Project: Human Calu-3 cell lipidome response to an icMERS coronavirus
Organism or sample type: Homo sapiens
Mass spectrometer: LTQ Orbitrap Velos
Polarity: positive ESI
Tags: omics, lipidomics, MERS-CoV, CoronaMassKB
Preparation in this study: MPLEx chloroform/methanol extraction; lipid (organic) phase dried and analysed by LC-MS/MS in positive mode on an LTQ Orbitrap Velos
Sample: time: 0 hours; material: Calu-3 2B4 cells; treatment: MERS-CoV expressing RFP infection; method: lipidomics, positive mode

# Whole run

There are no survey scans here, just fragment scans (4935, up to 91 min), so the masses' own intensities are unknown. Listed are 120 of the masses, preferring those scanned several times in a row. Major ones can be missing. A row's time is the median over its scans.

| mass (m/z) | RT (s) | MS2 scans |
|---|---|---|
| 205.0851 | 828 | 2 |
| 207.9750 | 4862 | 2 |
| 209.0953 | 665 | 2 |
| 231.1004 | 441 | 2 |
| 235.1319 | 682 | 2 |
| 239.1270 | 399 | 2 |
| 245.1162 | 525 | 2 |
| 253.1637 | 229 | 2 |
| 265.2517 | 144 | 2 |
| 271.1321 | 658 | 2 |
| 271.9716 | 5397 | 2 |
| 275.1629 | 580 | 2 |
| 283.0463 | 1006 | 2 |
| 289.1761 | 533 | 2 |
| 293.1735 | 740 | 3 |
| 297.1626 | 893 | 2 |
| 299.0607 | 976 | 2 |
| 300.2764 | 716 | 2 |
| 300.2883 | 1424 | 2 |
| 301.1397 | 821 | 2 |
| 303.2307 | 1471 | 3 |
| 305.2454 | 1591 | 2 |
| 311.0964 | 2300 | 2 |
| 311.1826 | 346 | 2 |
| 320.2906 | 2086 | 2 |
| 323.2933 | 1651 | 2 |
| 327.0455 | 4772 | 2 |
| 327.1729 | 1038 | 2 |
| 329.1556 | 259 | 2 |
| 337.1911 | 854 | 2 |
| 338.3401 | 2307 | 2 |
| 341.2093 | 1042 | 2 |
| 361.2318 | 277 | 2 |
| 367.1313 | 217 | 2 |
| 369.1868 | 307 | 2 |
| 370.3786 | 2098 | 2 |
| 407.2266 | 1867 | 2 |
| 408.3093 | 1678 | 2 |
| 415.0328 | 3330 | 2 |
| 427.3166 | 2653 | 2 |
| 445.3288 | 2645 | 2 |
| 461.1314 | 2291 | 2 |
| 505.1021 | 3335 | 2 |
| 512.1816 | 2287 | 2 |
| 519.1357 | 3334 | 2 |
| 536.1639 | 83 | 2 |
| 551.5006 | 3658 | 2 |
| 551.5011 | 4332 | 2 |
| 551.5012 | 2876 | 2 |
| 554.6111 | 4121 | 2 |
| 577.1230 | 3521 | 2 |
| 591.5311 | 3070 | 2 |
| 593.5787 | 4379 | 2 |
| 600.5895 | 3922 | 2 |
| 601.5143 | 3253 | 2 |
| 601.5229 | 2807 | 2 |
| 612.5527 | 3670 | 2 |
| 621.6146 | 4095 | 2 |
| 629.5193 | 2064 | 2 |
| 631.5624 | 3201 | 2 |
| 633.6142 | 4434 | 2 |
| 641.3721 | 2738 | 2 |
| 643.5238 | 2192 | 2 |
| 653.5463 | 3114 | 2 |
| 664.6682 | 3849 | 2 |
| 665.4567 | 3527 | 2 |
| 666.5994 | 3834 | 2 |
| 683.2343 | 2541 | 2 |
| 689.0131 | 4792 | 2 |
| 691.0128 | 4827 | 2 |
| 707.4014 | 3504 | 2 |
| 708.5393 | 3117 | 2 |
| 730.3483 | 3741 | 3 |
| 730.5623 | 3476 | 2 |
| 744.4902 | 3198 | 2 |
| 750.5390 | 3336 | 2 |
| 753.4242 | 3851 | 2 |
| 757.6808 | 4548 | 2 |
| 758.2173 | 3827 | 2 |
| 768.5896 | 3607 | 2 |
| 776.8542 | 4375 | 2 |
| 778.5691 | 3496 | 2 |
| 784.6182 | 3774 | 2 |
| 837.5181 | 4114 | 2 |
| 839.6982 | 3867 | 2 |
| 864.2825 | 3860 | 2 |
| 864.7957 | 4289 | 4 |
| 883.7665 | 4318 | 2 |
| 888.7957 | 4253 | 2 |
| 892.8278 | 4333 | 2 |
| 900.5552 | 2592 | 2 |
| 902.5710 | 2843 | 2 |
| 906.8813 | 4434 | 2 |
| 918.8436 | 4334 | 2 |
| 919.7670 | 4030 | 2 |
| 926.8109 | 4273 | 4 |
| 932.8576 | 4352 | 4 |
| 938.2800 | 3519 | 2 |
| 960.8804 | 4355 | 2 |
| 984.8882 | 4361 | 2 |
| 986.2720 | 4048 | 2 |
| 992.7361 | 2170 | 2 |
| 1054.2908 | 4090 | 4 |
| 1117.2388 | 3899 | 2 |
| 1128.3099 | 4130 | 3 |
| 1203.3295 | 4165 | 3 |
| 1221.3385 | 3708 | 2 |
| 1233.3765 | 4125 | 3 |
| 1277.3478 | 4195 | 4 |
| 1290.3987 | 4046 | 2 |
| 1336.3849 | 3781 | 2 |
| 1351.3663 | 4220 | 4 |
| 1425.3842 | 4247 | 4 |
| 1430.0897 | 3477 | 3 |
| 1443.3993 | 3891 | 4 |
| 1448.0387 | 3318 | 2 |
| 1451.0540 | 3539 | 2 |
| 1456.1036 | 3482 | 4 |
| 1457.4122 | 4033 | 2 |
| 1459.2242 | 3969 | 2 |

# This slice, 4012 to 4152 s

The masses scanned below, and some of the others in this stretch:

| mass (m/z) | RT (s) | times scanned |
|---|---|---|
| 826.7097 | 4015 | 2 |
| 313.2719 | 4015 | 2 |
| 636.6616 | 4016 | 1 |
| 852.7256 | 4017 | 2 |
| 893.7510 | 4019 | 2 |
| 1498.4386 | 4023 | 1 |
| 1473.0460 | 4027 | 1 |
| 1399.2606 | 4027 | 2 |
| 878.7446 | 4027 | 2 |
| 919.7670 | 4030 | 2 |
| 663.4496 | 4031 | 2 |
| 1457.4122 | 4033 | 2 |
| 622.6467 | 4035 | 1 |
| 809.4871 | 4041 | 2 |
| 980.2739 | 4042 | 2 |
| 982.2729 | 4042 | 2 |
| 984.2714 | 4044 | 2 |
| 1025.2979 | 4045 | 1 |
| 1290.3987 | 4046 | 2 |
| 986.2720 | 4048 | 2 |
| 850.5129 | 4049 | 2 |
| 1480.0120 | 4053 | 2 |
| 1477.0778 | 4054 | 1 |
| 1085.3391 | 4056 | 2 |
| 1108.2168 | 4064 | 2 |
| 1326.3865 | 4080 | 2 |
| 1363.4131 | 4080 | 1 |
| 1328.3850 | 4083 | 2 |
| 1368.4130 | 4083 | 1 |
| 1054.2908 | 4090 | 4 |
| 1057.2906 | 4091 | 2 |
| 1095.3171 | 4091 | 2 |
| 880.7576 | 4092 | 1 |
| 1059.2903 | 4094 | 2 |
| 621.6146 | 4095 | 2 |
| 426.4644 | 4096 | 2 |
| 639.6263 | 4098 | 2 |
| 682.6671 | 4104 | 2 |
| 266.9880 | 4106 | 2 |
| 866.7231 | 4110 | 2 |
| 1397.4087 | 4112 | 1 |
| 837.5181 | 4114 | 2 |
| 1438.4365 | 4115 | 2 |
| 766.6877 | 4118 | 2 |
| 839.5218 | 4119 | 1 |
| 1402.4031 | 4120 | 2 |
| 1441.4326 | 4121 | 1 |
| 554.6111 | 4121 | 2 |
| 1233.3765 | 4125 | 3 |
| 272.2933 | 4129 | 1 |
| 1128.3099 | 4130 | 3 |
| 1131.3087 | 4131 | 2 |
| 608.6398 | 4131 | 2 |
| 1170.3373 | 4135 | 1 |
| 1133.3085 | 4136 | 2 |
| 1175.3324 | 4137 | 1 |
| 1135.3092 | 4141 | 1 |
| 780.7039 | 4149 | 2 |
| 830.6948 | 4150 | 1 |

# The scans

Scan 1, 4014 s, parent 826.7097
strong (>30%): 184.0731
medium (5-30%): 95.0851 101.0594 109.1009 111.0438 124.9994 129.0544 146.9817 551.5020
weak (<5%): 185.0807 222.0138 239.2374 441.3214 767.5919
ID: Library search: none. No formula scored well. By mass alone: 129.0544 C6H9O3+, 111.0438 C6H7O2+, 109.1009 C8H13+, 101.0594 C5H9O2+, 95.0851 C7H11+.

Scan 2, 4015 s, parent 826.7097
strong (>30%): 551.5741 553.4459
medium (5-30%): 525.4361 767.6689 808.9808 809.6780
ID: Best ion formula, uncertain: C49H96NO8+.
Peak assignments:
  551.5741: C37H75O2+
  553.4459: C33H61O6+

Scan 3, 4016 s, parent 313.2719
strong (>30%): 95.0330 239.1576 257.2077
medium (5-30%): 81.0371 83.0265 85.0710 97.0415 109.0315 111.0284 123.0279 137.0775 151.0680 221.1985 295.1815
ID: Best ion formula, uncertain: C19H37O3+. This scan alone may not settle the call. Much of the strong signal is not assigned to this ion.

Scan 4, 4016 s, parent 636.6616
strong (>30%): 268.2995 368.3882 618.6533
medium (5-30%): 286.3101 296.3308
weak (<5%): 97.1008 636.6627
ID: [M+H]+ of C42H85NO2; a weak lead is N-[(2S,3R)-3-hydroxyoctadecan-2-yl]tetracosanamide, CCCCCCCCCCCCCCCCCCCCCCCC(=O)NC(C)C(O)CCCCCCCCCCCCCCC or something close to it.
Peak assignments:
  268.2995: C18H38N+
  286.3101: C18H40NO+
  296.3308: C20H42N+
  368.3882: C24H50NO+
  618.6533: C42H84NO+ (loss of H2O)
  636.6627: C42H86NO2+ (precursor)

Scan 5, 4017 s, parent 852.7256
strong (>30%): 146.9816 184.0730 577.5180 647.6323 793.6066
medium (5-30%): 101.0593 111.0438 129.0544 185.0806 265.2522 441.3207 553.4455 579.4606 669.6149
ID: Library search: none. No formula scored well. By mass alone: 129.0544 C6H9O3+, 111.0438 C6H7O2+.

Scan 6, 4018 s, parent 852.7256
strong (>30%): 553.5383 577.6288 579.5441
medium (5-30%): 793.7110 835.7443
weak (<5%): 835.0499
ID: Best ion formula, uncertain: C51H98NO8+. This scan alone may not settle the call.
Peak assignments:
  577.6288: C40H81O+

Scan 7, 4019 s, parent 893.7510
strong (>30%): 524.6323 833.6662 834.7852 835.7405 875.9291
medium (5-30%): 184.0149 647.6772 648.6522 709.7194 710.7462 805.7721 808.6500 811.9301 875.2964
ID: Best ion formula, uncertain: C53H101N2O8+. This ion alone may not settle the call.

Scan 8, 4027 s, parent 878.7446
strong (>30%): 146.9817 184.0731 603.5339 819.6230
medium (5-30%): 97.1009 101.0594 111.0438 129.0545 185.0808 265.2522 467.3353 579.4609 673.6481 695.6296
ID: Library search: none. No formula scored well. By mass alone: 129.0545 C6H9O3+, 111.0438 C6H7O2+, 101.0594 C5H9O2+, 97.1009 C7H13+.

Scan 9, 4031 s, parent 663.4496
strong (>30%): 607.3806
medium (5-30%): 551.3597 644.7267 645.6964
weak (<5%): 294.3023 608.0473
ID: Composition C42H64O4P+; not identified further. This scan alone may not settle the call. Much of the strong signal is not assigned to this ion.

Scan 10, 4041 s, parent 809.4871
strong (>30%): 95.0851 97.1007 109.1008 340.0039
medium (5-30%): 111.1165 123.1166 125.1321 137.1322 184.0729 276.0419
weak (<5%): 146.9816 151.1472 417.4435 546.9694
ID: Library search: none. No formula scored well. By mass alone: 137.1322 C10H17+, 125.1321 C9H17+, 123.1166 C9H15+, 111.1165 C8H15+, 109.1008 C8H13+, 97.1007 C7H13+, 95.0851 C7H11+.

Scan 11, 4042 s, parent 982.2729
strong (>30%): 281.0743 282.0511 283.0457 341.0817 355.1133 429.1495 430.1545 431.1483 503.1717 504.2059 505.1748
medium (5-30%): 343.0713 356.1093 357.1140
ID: Reads as siloxane background ion. This scan alone may not settle the call.

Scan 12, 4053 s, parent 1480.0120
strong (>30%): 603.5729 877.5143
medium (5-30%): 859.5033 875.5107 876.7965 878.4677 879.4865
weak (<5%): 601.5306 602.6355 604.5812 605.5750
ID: Best ion formula, uncertain: C81H150NaO17P2+. This scan alone may not settle the call. Much of the strong signal is not assigned to this ion.

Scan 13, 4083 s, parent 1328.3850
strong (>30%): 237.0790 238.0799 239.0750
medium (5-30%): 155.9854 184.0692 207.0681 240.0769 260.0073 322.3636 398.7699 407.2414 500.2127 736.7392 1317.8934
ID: Best ion formula, uncertain: C88H179N2O4+. This ion alone may not settle the call.

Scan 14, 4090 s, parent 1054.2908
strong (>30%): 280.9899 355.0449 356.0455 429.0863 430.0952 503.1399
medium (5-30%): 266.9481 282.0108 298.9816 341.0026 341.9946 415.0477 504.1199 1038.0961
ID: Reads as siloxane background ion. This scan alone may not settle the call.

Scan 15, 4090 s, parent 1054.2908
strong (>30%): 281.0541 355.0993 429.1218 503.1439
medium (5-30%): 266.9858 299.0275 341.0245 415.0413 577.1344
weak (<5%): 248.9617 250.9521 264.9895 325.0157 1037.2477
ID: Reads as siloxane background ion. This scan alone may not settle the call.

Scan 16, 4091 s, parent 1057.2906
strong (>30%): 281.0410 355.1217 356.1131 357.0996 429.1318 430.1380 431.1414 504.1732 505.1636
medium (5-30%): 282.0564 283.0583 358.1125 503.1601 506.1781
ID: Reads as siloxane background ion. This scan alone may not settle the call.

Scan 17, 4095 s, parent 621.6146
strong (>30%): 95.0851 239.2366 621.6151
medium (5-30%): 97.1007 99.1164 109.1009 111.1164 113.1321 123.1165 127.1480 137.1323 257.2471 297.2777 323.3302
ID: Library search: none. Ranked ion formulas (unconfirmed): C41H81O3+, score 0.84. Top candidate: [M+H]+ of C41H80O3. If C41H81O3+: fragment formulas: 323.3302 C22H43O+, 297.2777 C19H37O2+, 257.2471 C16H33O2+, 239.2366 C16H31O+, 137.1323 C10H17+, 127.1480 C9H19+, 123.1165 C9H15+, 113.1321 C8H17+, 111.1164 C8H15+, 109.1009 C8H13+, 99.1164 C7H15+, 97.1007 C7H13+, 95.0851 C7H11+.

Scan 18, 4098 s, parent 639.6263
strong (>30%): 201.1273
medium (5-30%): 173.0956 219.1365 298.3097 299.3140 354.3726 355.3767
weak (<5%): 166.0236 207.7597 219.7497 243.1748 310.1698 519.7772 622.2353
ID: Best ion formula, uncertain: C41H83O4+. This ion alone may not settle the call.

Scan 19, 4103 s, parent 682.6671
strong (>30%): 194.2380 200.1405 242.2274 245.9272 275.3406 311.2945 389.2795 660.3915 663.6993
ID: Best ion formula, uncertain: C43H88NO4+. This scan alone may not settle the call.

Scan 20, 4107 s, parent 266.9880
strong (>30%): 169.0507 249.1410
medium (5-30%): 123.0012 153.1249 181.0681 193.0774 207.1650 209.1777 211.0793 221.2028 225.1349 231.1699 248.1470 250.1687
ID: Reads as inorganic or metal-containing ion. This scan alone may not settle the call.

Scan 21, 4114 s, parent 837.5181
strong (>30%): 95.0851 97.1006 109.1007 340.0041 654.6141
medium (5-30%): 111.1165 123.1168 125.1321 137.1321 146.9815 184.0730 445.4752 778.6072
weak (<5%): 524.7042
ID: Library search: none. No formula scored well. By mass alone: 137.1321 C10H17+, 125.1321 C9H17+, 123.1168 C9H15+, 111.1165 C8H15+, 109.1007 C8H13+, 97.1006 C7H13+, 95.0851 C7H11+.

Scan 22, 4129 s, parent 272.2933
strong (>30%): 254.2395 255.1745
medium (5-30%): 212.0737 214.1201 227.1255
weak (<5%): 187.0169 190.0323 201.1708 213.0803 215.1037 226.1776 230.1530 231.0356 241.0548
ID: Composition C17H38NO+; not identified further. This scan alone may not settle the call. Much of the strong signal is not assigned to this ion.

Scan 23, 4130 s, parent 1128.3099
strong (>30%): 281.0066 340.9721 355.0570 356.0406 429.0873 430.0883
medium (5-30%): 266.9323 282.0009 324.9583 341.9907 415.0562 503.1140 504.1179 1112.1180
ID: Reads as siloxane background ion. This scan alone may not settle the call.

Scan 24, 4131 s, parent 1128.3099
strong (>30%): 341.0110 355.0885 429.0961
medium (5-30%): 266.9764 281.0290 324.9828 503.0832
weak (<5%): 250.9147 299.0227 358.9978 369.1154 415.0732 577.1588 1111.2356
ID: Reads as siloxane background ion. This scan alone may not settle the call.

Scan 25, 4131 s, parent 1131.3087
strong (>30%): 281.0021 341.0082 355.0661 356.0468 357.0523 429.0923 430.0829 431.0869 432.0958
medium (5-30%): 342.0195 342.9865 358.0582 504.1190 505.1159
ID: Reads as siloxane background ion. This scan alone may not settle the call.

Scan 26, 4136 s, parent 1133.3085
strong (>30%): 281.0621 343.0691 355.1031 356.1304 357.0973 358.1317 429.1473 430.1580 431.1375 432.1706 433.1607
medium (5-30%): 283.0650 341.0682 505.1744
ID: Reads as siloxane background ion. This scan alone may not settle the call.

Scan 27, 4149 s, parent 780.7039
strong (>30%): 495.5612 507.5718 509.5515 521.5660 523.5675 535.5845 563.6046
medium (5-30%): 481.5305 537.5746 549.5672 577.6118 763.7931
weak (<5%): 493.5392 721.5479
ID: Composition C48H94NO6+; not identified further. This scan alone may not settle the call.

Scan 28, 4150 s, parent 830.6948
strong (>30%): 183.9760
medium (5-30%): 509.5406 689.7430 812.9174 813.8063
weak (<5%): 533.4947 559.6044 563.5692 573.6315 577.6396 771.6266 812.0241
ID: Best ion formula, uncertain: C48H97NO7P+. This scan alone may not settle the call.

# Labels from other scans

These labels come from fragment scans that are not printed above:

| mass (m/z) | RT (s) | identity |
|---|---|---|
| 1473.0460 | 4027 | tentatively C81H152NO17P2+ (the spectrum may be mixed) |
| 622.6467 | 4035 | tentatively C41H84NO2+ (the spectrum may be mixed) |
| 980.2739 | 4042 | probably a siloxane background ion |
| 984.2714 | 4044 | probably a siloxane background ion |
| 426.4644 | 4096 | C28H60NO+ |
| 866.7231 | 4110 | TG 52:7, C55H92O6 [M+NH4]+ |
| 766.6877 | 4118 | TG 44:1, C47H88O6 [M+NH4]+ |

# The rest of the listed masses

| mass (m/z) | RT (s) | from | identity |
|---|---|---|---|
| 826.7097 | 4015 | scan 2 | tentatively C49H96NO8+ |
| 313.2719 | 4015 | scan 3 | tentatively C19H37O3+ (the spectrum may be mixed) |
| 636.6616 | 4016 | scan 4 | tentatively N-[(2S,3R)-3-hydroxyoctadecan-2-yl]tetracosanamide or an isomer, C42H85NO2 [M+H]+ |
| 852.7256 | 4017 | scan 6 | tentatively C51H98NO8+ |
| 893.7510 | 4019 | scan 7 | tentatively C53H101N2O8+ |
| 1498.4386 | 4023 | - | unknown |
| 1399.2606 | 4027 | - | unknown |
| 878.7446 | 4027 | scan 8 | unknown |
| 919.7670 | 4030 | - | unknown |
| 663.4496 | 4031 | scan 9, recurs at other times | probably C42H64O4P+ (the spectrum may be mixed) (perhaps background, or a peak's tail) |
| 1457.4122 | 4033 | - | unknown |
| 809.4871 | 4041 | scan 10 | unknown |
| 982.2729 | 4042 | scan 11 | probably a siloxane background ion |
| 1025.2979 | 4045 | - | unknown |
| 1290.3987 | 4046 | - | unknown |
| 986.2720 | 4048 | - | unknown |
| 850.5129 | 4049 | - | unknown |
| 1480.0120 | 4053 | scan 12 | tentatively C81H150NaO17P2+ (the spectrum may be mixed) |
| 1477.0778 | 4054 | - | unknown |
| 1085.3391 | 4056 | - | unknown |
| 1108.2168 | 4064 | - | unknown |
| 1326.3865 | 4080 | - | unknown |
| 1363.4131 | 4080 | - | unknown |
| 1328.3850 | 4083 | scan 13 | tentatively C88H179N2O4+ |
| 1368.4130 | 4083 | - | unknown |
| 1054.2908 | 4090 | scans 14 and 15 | probably a siloxane background ion |
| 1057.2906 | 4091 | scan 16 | probably a siloxane background ion |
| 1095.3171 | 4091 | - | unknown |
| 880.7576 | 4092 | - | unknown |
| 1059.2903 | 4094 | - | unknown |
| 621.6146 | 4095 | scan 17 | unknown |
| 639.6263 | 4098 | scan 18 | tentatively C41H83O4+ |
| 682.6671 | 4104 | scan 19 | tentatively C43H88NO4+ |
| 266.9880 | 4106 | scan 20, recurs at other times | probably an inorganic or metal-containing ion (perhaps background, or a peak's tail) |
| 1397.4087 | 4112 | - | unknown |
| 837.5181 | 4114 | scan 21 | unknown |
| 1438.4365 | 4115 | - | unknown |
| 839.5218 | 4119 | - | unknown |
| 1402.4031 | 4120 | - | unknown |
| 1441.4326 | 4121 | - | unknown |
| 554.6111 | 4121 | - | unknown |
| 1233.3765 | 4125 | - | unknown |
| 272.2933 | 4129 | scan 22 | probably C17H38NO+ (the spectrum may be mixed) |
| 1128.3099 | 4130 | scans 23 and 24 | probably a siloxane background ion |
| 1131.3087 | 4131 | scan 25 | probably a siloxane background ion |
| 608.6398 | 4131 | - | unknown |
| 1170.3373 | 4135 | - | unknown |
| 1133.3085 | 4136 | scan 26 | probably a siloxane background ion |
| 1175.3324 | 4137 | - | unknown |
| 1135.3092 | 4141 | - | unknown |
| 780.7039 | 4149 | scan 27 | probably C48H94NO6+ |
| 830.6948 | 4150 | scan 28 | tentatively C48H97NO7P+ |